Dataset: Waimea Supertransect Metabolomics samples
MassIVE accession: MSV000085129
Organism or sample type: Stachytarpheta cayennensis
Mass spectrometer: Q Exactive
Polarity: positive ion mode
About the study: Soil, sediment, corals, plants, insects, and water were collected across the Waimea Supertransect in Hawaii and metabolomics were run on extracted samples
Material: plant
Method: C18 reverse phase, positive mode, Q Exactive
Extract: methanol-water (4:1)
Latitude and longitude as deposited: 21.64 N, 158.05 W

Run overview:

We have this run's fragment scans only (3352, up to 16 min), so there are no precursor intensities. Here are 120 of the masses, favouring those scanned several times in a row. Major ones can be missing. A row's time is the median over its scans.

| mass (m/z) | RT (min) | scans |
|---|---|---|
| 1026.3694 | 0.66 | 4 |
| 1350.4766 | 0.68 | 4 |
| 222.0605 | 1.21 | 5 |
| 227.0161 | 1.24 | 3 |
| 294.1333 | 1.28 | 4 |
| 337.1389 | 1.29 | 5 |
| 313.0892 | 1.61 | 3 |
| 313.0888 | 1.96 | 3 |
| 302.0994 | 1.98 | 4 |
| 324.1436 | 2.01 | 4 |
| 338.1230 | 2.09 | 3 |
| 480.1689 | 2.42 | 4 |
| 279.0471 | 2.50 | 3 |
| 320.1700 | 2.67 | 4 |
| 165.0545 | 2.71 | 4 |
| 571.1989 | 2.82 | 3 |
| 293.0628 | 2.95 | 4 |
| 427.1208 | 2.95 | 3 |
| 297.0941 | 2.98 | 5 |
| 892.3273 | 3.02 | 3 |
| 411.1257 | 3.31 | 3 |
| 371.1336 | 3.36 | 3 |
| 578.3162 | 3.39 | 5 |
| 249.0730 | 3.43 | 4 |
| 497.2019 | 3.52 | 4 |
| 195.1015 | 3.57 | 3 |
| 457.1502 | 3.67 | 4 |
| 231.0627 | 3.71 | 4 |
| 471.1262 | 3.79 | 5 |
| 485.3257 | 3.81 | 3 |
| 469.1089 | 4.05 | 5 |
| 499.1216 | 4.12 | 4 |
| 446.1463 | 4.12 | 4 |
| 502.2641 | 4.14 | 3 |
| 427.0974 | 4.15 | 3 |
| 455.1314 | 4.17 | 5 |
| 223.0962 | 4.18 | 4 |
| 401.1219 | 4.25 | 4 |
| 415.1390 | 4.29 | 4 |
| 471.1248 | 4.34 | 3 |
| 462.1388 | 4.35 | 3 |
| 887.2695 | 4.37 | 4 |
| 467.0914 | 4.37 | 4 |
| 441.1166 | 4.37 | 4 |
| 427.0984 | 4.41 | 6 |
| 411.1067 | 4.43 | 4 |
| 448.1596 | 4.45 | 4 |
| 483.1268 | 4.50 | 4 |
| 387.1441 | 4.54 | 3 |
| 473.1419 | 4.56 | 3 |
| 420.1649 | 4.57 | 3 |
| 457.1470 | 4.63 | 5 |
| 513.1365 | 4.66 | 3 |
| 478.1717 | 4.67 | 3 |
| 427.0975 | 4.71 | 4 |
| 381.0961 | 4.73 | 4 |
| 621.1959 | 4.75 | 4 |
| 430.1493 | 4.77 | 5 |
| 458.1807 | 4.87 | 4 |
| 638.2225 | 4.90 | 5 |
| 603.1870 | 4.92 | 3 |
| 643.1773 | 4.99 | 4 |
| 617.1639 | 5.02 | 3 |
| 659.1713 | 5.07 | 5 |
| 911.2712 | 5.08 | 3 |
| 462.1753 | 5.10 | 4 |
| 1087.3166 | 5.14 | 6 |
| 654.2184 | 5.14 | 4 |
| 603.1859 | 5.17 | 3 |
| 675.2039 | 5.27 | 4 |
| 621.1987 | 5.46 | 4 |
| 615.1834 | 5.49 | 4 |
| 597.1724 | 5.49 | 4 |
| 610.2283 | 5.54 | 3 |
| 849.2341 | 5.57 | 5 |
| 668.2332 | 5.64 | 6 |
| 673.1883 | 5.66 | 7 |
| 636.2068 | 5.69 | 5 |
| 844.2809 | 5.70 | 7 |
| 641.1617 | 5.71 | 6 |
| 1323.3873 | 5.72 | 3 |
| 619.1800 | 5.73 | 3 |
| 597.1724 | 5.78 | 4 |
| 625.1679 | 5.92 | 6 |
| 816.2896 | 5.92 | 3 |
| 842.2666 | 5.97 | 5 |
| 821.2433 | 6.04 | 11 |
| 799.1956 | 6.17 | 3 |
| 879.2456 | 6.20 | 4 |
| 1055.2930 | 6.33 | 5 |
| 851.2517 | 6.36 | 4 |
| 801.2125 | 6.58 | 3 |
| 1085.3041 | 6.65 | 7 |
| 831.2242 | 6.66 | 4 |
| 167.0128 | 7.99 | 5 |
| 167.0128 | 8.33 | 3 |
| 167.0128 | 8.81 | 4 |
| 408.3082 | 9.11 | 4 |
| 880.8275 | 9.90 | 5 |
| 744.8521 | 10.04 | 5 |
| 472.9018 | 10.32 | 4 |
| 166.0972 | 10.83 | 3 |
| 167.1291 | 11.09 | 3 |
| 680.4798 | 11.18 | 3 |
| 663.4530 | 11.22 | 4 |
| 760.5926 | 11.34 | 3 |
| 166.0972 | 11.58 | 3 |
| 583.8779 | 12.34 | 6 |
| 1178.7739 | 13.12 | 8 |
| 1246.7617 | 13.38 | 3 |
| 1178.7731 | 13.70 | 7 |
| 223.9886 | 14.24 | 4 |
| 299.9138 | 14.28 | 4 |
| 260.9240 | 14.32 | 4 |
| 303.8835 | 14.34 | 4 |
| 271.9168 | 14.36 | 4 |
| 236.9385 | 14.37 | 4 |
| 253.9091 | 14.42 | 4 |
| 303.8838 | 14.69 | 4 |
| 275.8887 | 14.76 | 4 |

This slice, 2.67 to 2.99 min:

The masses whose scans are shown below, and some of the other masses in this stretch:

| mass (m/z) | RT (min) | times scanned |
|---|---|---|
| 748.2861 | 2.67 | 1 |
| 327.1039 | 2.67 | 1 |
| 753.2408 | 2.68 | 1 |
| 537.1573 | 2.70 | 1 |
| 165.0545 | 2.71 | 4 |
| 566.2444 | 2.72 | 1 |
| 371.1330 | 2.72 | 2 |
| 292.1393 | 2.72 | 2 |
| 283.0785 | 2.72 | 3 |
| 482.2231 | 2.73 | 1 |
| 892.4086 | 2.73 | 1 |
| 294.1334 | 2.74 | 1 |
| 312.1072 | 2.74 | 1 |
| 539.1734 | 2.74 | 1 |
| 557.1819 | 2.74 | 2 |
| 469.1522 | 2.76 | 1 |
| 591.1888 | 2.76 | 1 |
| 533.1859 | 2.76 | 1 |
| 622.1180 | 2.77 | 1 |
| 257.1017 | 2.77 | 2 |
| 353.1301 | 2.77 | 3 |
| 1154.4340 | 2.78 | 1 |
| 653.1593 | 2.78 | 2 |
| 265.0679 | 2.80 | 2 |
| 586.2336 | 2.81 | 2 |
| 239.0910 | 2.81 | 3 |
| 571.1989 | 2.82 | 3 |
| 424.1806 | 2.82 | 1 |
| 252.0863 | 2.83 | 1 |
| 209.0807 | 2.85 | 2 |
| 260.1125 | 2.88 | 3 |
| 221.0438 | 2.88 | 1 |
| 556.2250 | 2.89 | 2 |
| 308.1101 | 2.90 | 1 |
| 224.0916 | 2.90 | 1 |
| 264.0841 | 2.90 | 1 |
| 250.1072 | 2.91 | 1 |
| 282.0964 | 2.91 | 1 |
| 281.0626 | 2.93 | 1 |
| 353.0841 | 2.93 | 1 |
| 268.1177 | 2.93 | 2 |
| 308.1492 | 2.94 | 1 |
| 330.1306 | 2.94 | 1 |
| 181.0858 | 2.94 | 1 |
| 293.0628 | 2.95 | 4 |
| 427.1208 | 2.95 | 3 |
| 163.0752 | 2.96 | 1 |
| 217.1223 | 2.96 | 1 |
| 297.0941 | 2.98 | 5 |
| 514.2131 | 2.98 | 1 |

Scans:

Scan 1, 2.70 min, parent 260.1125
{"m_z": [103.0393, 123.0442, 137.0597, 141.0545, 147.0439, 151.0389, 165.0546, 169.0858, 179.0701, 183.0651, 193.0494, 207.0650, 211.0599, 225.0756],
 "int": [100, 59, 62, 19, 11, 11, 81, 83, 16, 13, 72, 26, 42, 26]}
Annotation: Ion formula C11H18NO6+; adduct and structure open. (p = 1.00).
Peak assignments:
103.0393 = C4H7O3+
123.0442 = C7H7O2+
137.0597 = C8H9O2+
141.0545 = C7H9O3+
147.0439 = C9H7O2+
151.0389 = C8H7O3+
165.0546 = C9H9O3+
169.0858 = C9H13O3+ (C2H5NO3 lost)
179.0701 = C10H11O3+
183.0651 = C9H11O4+ (C2H7NO2 lost)
193.0494 = C10H9O4+
207.0650 = C11H11O4+ (2 H2O + NH3 lost)
211.0599 = C10H11O5+
225.0756 = C11H13O5+ (H2O + NH3 lost)

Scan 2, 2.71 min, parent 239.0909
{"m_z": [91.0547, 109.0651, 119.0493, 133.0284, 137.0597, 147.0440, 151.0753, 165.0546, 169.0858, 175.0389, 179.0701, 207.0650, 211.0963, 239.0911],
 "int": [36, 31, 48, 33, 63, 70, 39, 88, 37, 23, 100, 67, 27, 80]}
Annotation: Ion formula C12H15O5+; adduct and structure open. (p = 1.00).
Peak assignments:
91.0547 = C7H7+
109.0651 = C7H9O+
119.0493 = C8H7O+
133.0284 = C8H5O2+
137.0597 = C8H9O2+
147.0440 = C9H7O2+ (C3H8O3 lost)
151.0753 = C9H11O2+ (C3H4O3 lost)
165.0546 = C9H9O3+ (C3H6O2 lost)
169.0858 = C9H13O3+ (C3H2O2 lost)
175.0389 = C10H7O3+
179.0701 = C10H11O3+ (C2H4O2 lost)
207.0650 = C11H11O4+ (CH4O lost)
211.0963 = C11H15O4+ (CO lost)
239.0911 = C12H15O5+ (precursor)

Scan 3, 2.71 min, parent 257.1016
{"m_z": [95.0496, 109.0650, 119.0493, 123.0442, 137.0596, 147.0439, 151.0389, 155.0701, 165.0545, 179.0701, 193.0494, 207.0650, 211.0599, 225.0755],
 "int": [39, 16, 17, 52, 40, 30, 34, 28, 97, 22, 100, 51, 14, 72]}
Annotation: Ion C12H17O6+, likely [M+H]+ of C12H16O6; structure open. (p = 0.86).
Peak assignments:
95.0496 = C6H7O+
109.0650 = C7H9O+
119.0493 = C8H7O+
123.0442 = C7H7O2+
137.0596 = C8H9O2+
147.0439 = C9H7O2+
151.0389 = C8H7O3+
155.0701 = C8H11O3+
165.0545 = C9H9O3+ (C3H8O3 lost)
179.0701 = C10H11O3+ (C2H6O3 lost)
193.0494 = C10H9O4+
207.0650 = C11H11O4+
211.0599 = C10H11O5+ (C2H6O lost)
225.0755 = C11H13O5+ (CH4O lost)

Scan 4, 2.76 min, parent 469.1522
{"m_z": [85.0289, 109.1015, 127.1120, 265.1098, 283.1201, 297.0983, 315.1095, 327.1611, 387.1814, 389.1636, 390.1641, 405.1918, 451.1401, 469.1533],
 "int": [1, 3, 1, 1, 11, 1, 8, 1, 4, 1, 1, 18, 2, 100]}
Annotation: Low-mass fragments fit 109.1015 C8H13+, 85.0289 C4H5O2+.

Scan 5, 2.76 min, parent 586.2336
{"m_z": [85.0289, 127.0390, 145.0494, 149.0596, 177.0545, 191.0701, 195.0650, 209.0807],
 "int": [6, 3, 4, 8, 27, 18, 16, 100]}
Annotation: Ion C23H40NO16+, likely [M+NH4]+ of C23H36O16; structure open. (p = 0.99). Likely class: Prenol lipids.
Possible structures for C23H36O16 [M+NH4]+ (probability):
COC(=O)C1=COC(OC2OC(COC3OC(CO)C(O)C(O)C3O)C(O)C(O)C2O)C2C(C)(O)CCC12O, p=12%
COC(=O)C1=COC(OC2OC(COC3OC(CO)C(O)C(O)C3O)C(O)C(O)C2O)C2C(C)C(O)CC12O, p=6%
something else, p=82%
Peak assignments:
85.0289 = C4H5O2+
149.0596 = C9H9O2+
177.0545 = C10H9O3+
191.0701 = C11H11O3+
195.0650 = C10H11O4+
209.0807 = C11H13O4+

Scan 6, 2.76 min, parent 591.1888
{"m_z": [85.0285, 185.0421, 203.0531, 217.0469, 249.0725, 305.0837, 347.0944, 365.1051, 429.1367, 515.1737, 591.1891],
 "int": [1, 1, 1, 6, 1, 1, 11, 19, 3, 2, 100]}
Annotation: Appears at about the same time as scan 5, and together they fit one molecule, C23H36O16, as [M+NH4]+ there and [M+Na]+ here. So this ion is probably C23H36NaO16+.
Peak assignments:
217.0469 = C10H10NaO4+
347.0944 = C12H20NaO10+
365.1051 = C12H22NaO11+
429.1367 = C17H26NaO11+
515.1737 = C21H32NaO13+ (C2H4O3 lost)
591.1891 = C23H36NaO16+ (precursor)

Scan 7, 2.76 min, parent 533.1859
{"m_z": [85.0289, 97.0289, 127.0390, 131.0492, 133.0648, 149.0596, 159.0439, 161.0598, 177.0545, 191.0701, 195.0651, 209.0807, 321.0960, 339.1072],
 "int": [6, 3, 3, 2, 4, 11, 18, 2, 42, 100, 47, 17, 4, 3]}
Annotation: Appears at about the same time as scan 5, and the two masses fit one molecule, C23H36O16, as [M+NH4]+ there and [M+H-2H2O]+ here. That would make the ion C23H33O14+.
Possible structures (probability):
COC(=O)C1=COC(OC2OC(COC3OC(CO)C(O)C(O)C3O)C(O)C(O)C2O)C2C1C=CC2(C)O as [M+H-H2O]+ (in silico), p=5%
COC(=O)C1=COC(OC2OC(CO)C(O)C(O)C2O)C2C1C=CC2(C)OC1OC(CO)C(O)C(O)C1O as [M+H-H2O]+ (in silico), p=4%
COC(=O)C1=COC(OC2OC(COC(C)=O)C(O)C(O)C2O)C2C1C(OC(C)=O)CC2(C)OC(C)=O as [M+H]+, p=3%
something else, p=88%
Peak assignments:
85.0289 = C4H5O2+
133.0648 = C9H9O+
149.0596 = C9H9O2+
159.0439 = C10H7O2+
177.0545 = C10H9O3+
191.0701 = C11H11O3+
195.0651 = C10H11O4+
209.0807 = C11H13O4+

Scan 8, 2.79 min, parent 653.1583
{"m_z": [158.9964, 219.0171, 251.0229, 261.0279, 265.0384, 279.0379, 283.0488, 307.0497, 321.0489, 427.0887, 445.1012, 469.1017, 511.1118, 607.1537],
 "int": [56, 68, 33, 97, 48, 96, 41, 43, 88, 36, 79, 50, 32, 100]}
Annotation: Neutral losses: CH2O2 to 607.1537.

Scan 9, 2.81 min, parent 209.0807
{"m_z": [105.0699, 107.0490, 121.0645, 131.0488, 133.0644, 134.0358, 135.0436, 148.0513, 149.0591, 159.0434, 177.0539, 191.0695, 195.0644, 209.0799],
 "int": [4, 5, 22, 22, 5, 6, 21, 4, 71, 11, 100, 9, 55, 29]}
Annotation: Ion formula C11H13O4+; adduct and structure open. Another ion of the same compound would help confirm this.

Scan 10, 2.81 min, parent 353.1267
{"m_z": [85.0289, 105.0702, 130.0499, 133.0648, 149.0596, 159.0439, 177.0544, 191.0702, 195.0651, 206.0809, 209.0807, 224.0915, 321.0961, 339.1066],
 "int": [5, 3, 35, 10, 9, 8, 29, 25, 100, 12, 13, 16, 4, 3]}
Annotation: Low-mass fragments fit 130.0499 C5H8NO3+, 85.0289 C4H5O2+.

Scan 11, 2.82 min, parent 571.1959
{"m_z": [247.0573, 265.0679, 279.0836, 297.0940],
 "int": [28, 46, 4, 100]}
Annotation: Tentative composition C24H36NaO14+. (p = 0.74).
Peak assignments:
247.0573 = C11H12NaO5+
265.0679 = C11H14NaO6+
297.0940 = C12H18NaO7+

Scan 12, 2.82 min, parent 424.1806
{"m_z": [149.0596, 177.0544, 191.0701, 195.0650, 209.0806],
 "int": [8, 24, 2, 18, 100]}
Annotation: Ion C17H30NO11+, likely [M+NH4]+ of C17H26O11; structure open. (p = 0.99).
Possible structures for C17H26O11 [M+NH4]+ (probability):
Ipolamiide, COC(=O)C1=COC(OC2OC(CO)C(O)C(O)C2O)C2C(C)(O)CCC12O, p=29%
5,9-epi-penstemoside, COC(=O)C1=COC(OC2OC(CO)C(O)C(O)C2O)C2C(C)CC(O)C12O, p=6%
Shanzhiside methyl ester, COC(=O)C1=COC(OC2OC(CO)C(O)C(O)C2O)C2C1C(O)CC2(C)O, p=6%
something else, p=59%
Peak assignments:
149.0596 = C9H9O2+
177.0544 = C10H9O3+
195.0650 = C10H11O4+
209.0806 = C11H13O4+

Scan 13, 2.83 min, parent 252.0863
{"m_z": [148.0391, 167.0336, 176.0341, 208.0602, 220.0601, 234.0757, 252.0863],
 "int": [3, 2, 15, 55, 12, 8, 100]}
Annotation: Tentative composition C12H14NO5+. (p = 0.77).
Peak assignments:
148.0391 = C8H6NO2+
176.0341 = C9H6NO3+ (C3H8O2 lost)
208.0602 = C10H10NO4+ (C2H4O lost)
220.0601 = C11H10NO4+ (CH4O lost)
234.0757 = C12H12NO4+ (H2O lost)
252.0863 = C12H14NO5+ (precursor)

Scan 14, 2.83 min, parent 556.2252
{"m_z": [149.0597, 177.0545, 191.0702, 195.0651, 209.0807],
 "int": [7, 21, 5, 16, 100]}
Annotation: Ion C22H38NO15+, likely [M+NH4]+ of C22H34O15; structure open. (p = 0.98).
Peak assignments:
149.0597 = C9H9O2+
177.0545 = C10H9O3+
191.0702 = C11H11O3+
195.0651 = C10H11O4+
209.0807 = C11H13O4+

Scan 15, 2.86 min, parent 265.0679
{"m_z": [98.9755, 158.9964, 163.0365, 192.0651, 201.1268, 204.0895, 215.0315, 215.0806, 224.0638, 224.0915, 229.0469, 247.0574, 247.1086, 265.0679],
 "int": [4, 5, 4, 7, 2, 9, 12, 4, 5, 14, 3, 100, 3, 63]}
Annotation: Ion C11H14NaO6+, likely [M+Na]+ of C11H14O6; structure open. A better scan would help confirm this. (p = 0.89).
Possible structures for C11H14O6 [M+Na]+ (probability):
COC(=O)C1=COC(O)C2C(C)=CC(O)C12O, p=9%
COC(=O)C1=COC(O)C2C1C=CC2(O)CO, p=5%
COC(=O)C1=COC(O)=C2C(C)(O)CCC12O, p=3%
COC(=O)C1=COC(O)C2C(CO)=CCC12O (in silico), p=3%
something else, p=80%
Peak assignments:
163.0365 = C7H8NaO3+
247.0574 = C11H12NaO5+ (H2O lost)
265.0679 = C11H14NaO6+ (precursor)

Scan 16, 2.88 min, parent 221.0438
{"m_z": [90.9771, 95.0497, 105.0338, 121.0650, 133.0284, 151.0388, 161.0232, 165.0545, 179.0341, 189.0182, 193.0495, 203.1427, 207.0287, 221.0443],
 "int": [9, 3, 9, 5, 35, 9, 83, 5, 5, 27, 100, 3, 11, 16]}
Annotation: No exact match. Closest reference: IsoFerulic acid, COc1ccc(C=CC(=O)O)cc1O ([M+H-H2O]+ 177.0546), shifted by +43.9898 (+CO2). Ion formula C11H9O5+. The link is tentative.
Peak assignments:
105.0338 = C7H5O+
121.0650 = C8H9O+ (C3O4 lost)
133.0284 = C8H5O2+ (C3H4O3 lost)
151.0388 = C8H7O3+ (C3H2O2 lost)
161.0232 = C9H5O3+ (C2H4O2 lost)
165.0545 = C9H9O3+ (C2O2 lost)
179.0341 = C9H7O4+ (C2H2O lost)
193.0495 = C10H9O4+ (CO lost)
207.0287 = C10H7O5+ (CH2 lost)
221.0443 = C11H9O5+ (precursor)

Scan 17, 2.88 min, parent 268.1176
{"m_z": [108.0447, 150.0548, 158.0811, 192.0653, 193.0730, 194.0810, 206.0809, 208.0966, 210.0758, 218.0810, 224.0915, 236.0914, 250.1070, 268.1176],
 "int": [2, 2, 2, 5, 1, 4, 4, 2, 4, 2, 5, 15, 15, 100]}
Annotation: Ion formula C13H18NO5+; adduct and structure open. (p = 1.00).
Peak assignments:
108.0447 = C6H6NO+
150.0548 = C8H8NO2+
158.0811 = C7H12NO3+
192.0653 = C10H10NO3+ (C3H8O2 lost)
194.0810 = C10H12NO3+ (C3H6O2 lost)
206.0809 = C11H12NO3+ (C2H6O2 lost)
208.0966 = C11H14NO3+ (C2H4O2 lost)
210.0758 = C10H12NO4+ (C3H6O lost)
218.0810 = C12H12NO3+
224.0915 = C11H14NO4+ (C2H4O lost)
236.0914 = C12H14NO4+ (CH4O lost)
250.1070 = C13H16NO4+ (H2O lost)
268.1176 = C13H18NO5+ (precursor)

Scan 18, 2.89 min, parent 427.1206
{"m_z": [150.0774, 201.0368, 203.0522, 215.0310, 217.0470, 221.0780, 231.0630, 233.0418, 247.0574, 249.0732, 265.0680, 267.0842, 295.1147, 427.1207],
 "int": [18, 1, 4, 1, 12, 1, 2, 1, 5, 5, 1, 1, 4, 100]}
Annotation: Ion C17H24NaO11+, likely [M+Na]+ of C17H24O11; structure open. (p = 0.82).
Peak assignments:
201.0368 = C6H10NaO6+
203.0522 = C6H12NaO6+
215.0310 = C10H8NaO4+
217.0470 = C10H10NaO4+
231.0630 = C11H12NaO4+
233.0418 = C10H10NaO5+
247.0574 = C11H12NaO5+
249.0732 = C11H14NaO5+
267.0842 = C11H16NaO6+
427.1207 = C17H24NaO11+ (precursor)

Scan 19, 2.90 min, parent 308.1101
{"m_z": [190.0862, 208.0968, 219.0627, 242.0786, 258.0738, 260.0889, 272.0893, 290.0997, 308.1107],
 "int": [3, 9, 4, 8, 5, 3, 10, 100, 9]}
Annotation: Probably not a sample metabolite as such: calcium adduct ion, CaC7H23N3O6Na+. (p = 0.51)

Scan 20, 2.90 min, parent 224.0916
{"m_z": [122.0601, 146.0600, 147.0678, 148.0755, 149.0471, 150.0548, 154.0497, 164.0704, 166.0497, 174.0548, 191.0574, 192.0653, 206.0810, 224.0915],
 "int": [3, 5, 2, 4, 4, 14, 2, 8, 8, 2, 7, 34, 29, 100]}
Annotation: Ion formula C11H14NO4+; adduct and structure open. (p = 0.99).
Peak assignments:
122.0601 = C7H8NO+
146.0600 = C9H8NO+ (C2H6O3 lost)
148.0755 = C9H10NO+ (C2H4O3 lost)
149.0471 = C8H7NO2+•
150.0548 = C8H8NO2+ (C3H6O2 lost)
154.0497 = C7H8NO3+ (C4H6O lost)
164.0704 = C9H10NO2+ (C2H4O2 lost)
166.0497 = C8H8NO3+ (C3H6O lost)
174.0548 = C10H8NO2+
191.0574 = C10H9NO3+•
192.0653 = C10H10NO3+ (CH4O lost)
206.0810 = C11H12NO3+ (H2O lost)
224.0915 = C11H14NO4+ (precursor)

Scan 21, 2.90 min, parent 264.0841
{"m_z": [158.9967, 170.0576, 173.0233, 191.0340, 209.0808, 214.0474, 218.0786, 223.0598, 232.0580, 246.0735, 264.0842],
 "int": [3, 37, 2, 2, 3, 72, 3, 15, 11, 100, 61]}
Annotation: Ion C11H15NNaO5+, likely [M+Na]+ of C11H15NO5; structure open. (p = 0.86).
Peak assignments:
170.0576 = C9H9NNaO+ (C2H6O4 lost)
223.0598 = C11H11O5+
232.0580 = C10H11NNaO4+ (CH4O lost)
246.0735 = C11H13NNaO4+ (H2O lost)
264.0842 = C11H15NNaO5+ (precursor)

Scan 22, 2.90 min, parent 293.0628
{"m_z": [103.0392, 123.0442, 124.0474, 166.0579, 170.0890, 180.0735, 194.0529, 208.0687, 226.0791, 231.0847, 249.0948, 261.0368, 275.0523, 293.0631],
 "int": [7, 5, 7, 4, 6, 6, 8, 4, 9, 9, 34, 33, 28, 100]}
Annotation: Ion C12H14NaO7+, likely [M+Na]+ of C12H14O7; structure open.

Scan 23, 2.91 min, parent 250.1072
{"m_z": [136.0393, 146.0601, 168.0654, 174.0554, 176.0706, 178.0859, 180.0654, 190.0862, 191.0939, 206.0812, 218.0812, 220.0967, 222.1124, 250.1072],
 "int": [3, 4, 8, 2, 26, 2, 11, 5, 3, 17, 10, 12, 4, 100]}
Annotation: Ion formula C13H16NO4+; adduct and structure open. (p = 0.99).
Peak assignments:
136.0393 = C7H6NO2+
146.0601 = C9H8NO+
168.0654 = C8H10NO3+ (C5H6O lost)
174.0554 = C10H8NO2+ (C3H8O2 lost)
176.0706 = C10H10NO2+ (C3H6O2 lost)
178.0859 = C10H12NO2+ (C3H4O2 lost)
180.0654 = C9H10NO3+ (C4H6O lost)
190.0862 = C11H12NO2+ (C2H4O2 lost)
191.0939 = C11H13NO2+•
206.0812 = C11H12NO3+ (C2H4O lost)
218.0812 = C12H12NO3+ (CH4O lost)
220.0967 = C12H14NO3+ (CH2O lost)
222.1124 = C12H16NO3+ (CO lost)
250.1072 = C13H16NO4+ (precursor)

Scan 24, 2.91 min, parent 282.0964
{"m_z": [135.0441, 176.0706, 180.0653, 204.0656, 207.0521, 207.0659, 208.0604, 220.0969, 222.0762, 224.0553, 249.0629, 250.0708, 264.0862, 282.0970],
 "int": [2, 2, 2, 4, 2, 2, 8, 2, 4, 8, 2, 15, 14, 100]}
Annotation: Ion formula C13H16NO6+; adduct and structure open. (p = 0.99).
Peak assignments:
135.0441 = C8H7O2+
176.0706 = C10H10NO2+
180.0653 = C9H10NO3+
204.0656 = C11H10NO3+ (C2H6O3 lost)
207.0521 = C10H9NO4+•
207.0659 = C11H11O4+ (C2H5NO2 lost)
208.0604 = C10H10NO4+ (C3H6O2 lost)
220.0969 = C12H14NO3+ (CH2O3 lost)
222.0762 = C11H12NO4+ (C2H4O2 lost)
224.0553 = C10H10NO5+ (C3H6O lost)
249.0629 = C12H11NO5+•
250.0708 = C12H12NO5+ (CH4O lost)
264.0862 = C13H14NO5+ (H2O lost)
282.0970 = C13H16NO6+ (precursor)

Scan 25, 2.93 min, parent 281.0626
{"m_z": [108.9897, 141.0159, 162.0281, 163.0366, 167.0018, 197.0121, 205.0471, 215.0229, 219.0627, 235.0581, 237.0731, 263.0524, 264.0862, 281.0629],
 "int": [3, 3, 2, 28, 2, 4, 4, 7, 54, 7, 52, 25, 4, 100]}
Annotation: Ion C11H14NaO7+, likely [M+Na]+ of C11H14O7; structure open. (p = 0.88).
Peak assignments:
108.9897 = C3H2NaO3+
141.0159 = C4H6NaO4+
163.0366 = C7H8NaO3+
205.0471 = C9H10NaO4+ (C2H4O3 lost)
219.0627 = C10H12NaO4+ (CH2O3 lost)
235.0581 = C10H12NaO5+ (CH2O2 lost)
237.0731 = C10H14NaO5+ (CO2 lost)
263.0524 = C11H12NaO6+ (H2O lost)
281.0629 = C11H14NaO7+ (precursor)

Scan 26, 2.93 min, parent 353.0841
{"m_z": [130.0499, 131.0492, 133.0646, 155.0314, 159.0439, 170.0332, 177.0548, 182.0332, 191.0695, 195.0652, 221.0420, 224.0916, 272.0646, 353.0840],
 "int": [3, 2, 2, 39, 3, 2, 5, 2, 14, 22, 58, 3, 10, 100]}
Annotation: Ion C14H18NaO9+, likely [M+Na]+ of C14H18O9; structure open. (p = 0.98).
Peak assignments:
133.0646 = C9H9O+
155.0314 = C5H8NaO4+
159.0439 = C10H7O2+
177.0548 = C10H9O3+
195.0652 = C10H11O4+
221.0420 = C9H10NaO5+
353.0840 = C14H18NaO9+ (precursor)

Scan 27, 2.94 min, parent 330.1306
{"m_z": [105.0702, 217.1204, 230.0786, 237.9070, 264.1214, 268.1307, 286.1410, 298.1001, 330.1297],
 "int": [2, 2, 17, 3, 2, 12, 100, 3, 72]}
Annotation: Neutral losses: CO2 to 286.1410. Tentative formulas, best first: C11H25NO8P+, score 0.29.

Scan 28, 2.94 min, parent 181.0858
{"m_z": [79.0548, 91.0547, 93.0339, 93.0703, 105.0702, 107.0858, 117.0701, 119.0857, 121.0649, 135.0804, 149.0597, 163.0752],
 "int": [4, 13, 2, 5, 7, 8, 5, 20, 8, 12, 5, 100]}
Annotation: Ion C10H13O3+, likely [M+H]+ of C10H12O3; structure open. (p = 0.87).
Peak assignments:
79.0548 = C6H7+
91.0547 = C7H7+ (C3H6O3 lost)
93.0703 = C7H9+ (C3H4O3 lost)
105.0702 = C8H9+ (C2H4O3 lost)
107.0858 = C8H11+ (C2H2O3 lost)
117.0701 = C9H9+ (CH2O2 + H2O lost)
119.0857 = C9H11+ (CH2O3 lost)
121.0649 = C8H9O+ (C2H4O2 lost)
135.0804 = C9H11O+ (CH2O2 lost)
149.0597 = C9H9O2+ (CH4O lost)
163.0752 = C10H11O2+ (H2O lost)

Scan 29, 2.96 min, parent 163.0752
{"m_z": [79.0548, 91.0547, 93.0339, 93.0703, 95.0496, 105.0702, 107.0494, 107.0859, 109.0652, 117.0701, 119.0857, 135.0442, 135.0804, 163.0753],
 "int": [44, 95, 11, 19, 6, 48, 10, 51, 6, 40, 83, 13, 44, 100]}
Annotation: Ion formula C10H11O2+; adduct and structure open. (p = 1.00).
Peak assignments:
79.0548 = C6H7+ (C4H4O2 lost)
91.0547 = C7H7+ (C3H4O2 lost)
93.0339 = C6H5O+ (C4H6O lost)
93.0703 = C7H9+ (C3H2O2 lost)
95.0496 = C6H7O+ (C4H4O lost)
105.0702 = C8H9+ (C2H2O2 lost)
107.0494 = C7H7O+ (C3H4O lost)
107.0859 = C8H11+ (C2O2 lost)
109.0652 = C7H9O+ (C3H2O lost)
117.0701 = C9H9+ (CH2O2 lost)
119.0857 = C9H11+ (CO2 lost)
135.0442 = C8H7O2+ (C2H4 lost)
135.0804 = C9H11O+ (CO lost)
163.0753 = C10H11O2+ (precursor)

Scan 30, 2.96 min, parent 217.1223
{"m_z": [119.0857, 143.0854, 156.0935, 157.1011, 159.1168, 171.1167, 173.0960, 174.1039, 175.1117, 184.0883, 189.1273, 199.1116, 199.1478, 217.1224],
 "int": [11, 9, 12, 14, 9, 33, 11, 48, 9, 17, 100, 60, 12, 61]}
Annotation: Ion formula C14H17O2+; adduct and structure open. (p = 1.00).
Peak assignments:
119.0857 = C9H11+ (C5H6O2 lost)
143.0854 = C11H11+ (C3H6O2 lost)
156.0935 = C12H12+•
157.1011 = C12H13+ (C2H4O2 lost)
159.1168 = C12H15+ (C2H2O2 lost)
171.1167 = C13H15+ (CH2O2 lost)
173.0960 = C12H13O+ (C2H4O lost)
174.1039 = C12H14O+•
175.1117 = C12H15O+ (C2H2O lost)
184.0883 = C13H12O+•
189.1273 = C13H17O+ (CO lost)
199.1116 = C14H15O+ (H2O lost)
217.1224 = C14H17O2+ (precursor)

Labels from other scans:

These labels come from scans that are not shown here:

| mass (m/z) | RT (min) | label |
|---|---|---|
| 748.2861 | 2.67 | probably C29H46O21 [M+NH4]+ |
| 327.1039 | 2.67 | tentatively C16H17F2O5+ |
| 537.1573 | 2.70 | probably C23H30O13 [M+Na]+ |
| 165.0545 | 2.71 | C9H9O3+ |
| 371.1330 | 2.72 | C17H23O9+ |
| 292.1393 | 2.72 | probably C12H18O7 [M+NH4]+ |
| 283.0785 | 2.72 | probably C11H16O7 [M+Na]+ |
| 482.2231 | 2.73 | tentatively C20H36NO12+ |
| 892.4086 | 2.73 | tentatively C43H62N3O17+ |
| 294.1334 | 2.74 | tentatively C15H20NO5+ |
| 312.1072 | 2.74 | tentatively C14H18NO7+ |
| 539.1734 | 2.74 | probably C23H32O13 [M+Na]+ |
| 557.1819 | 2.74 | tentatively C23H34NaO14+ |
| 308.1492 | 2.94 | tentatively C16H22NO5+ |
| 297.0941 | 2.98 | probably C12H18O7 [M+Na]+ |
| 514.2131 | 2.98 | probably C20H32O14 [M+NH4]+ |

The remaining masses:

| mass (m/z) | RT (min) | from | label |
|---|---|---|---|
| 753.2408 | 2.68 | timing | probably [M+Na]+ of the molecule that gives 748.2861 (C29H46O21) |
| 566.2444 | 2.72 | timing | probably [2M+NH4]+ of the molecule that gives 292.1393 (C12H18O7) |
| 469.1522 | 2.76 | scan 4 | unknown |
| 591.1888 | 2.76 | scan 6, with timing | probably [M+Na]+ of the molecule that gives 586.2336 (C23H36O16) |
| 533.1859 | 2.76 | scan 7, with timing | probably [M+H-2H2O]+ of the molecule that gives 586.2336 (C23H36O16) |
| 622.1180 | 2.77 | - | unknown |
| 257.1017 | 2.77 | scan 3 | probably C12H16O6 [M+H]+ |
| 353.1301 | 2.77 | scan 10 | unknown |
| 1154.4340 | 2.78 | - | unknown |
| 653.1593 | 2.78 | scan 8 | unknown |
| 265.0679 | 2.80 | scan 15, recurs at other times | probably C11H14O6 [M+Na]+ (perhaps background, or a peak's tail) |
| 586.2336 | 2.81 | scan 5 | probably C23H36O16 [M+NH4]+ |
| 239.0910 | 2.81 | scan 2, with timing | probably [M+H-H2O]+ of the molecule that gives 257.1017 (C12H16O6) |
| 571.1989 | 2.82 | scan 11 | tentatively C24H36NaO14+ |
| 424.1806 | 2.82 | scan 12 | probably C17H26O11 [M+NH4]+ |
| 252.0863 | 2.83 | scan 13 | tentatively C12H14NO5+ |
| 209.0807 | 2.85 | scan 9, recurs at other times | probably C11H13O4+ (perhaps background, or a peak's tail) |
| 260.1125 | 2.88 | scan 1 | C11H18NO6+ |
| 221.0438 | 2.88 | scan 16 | C11H9O5+ |
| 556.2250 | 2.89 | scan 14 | probably C22H34O15 [M+NH4]+ |
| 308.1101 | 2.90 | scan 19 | probably a calcium adduct ion |
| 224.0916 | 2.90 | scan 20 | C11H14NO4+ |
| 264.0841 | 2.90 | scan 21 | probably C11H15NO5 [M+Na]+ |
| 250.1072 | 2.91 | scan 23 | C13H16NO4+ |
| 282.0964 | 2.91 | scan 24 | C13H16NO6+ |
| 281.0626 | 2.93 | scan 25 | probably C11H14O7 [M+Na]+ |
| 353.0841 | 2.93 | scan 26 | probably C14H18O9 [M+Na]+ |
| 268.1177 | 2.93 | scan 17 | C13H18NO5+ |
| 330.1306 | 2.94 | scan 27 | unknown |
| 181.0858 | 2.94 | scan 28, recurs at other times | probably C10H12O3 [M+H]+ (perhaps background, or a peak's tail) |
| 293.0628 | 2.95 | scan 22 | probably C12H14O7 [M+Na]+ |
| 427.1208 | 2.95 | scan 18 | probably C17H24O11 [M+Na]+ |
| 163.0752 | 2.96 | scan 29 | C10H11O2+ |
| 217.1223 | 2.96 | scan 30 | C14H17O2+ |

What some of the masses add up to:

- At 2.67 min, 2 masses probably come from one molecule, C29H46O21: 748.2861 [M+NH4]+ and 753.2408 [M+Na]+.
- At 2.72 min, 2 masses probably come from one molecule, C12H18O7: 292.1393 [M+NH4]+ and 566.2444 [2M+NH4]+.
- At 2.77 min, 2 masses probably come from one molecule, C12H16O6: 257.1017 [M+H]+ and 239.0910 [M+H-H2O]+.
- At 2.81 min, 3 masses probably come from one molecule, C23H36O16: 586.2336 [M+NH4]+, 591.1888 [M+Na]+ and 533.1859 [M+H-2H2O]+.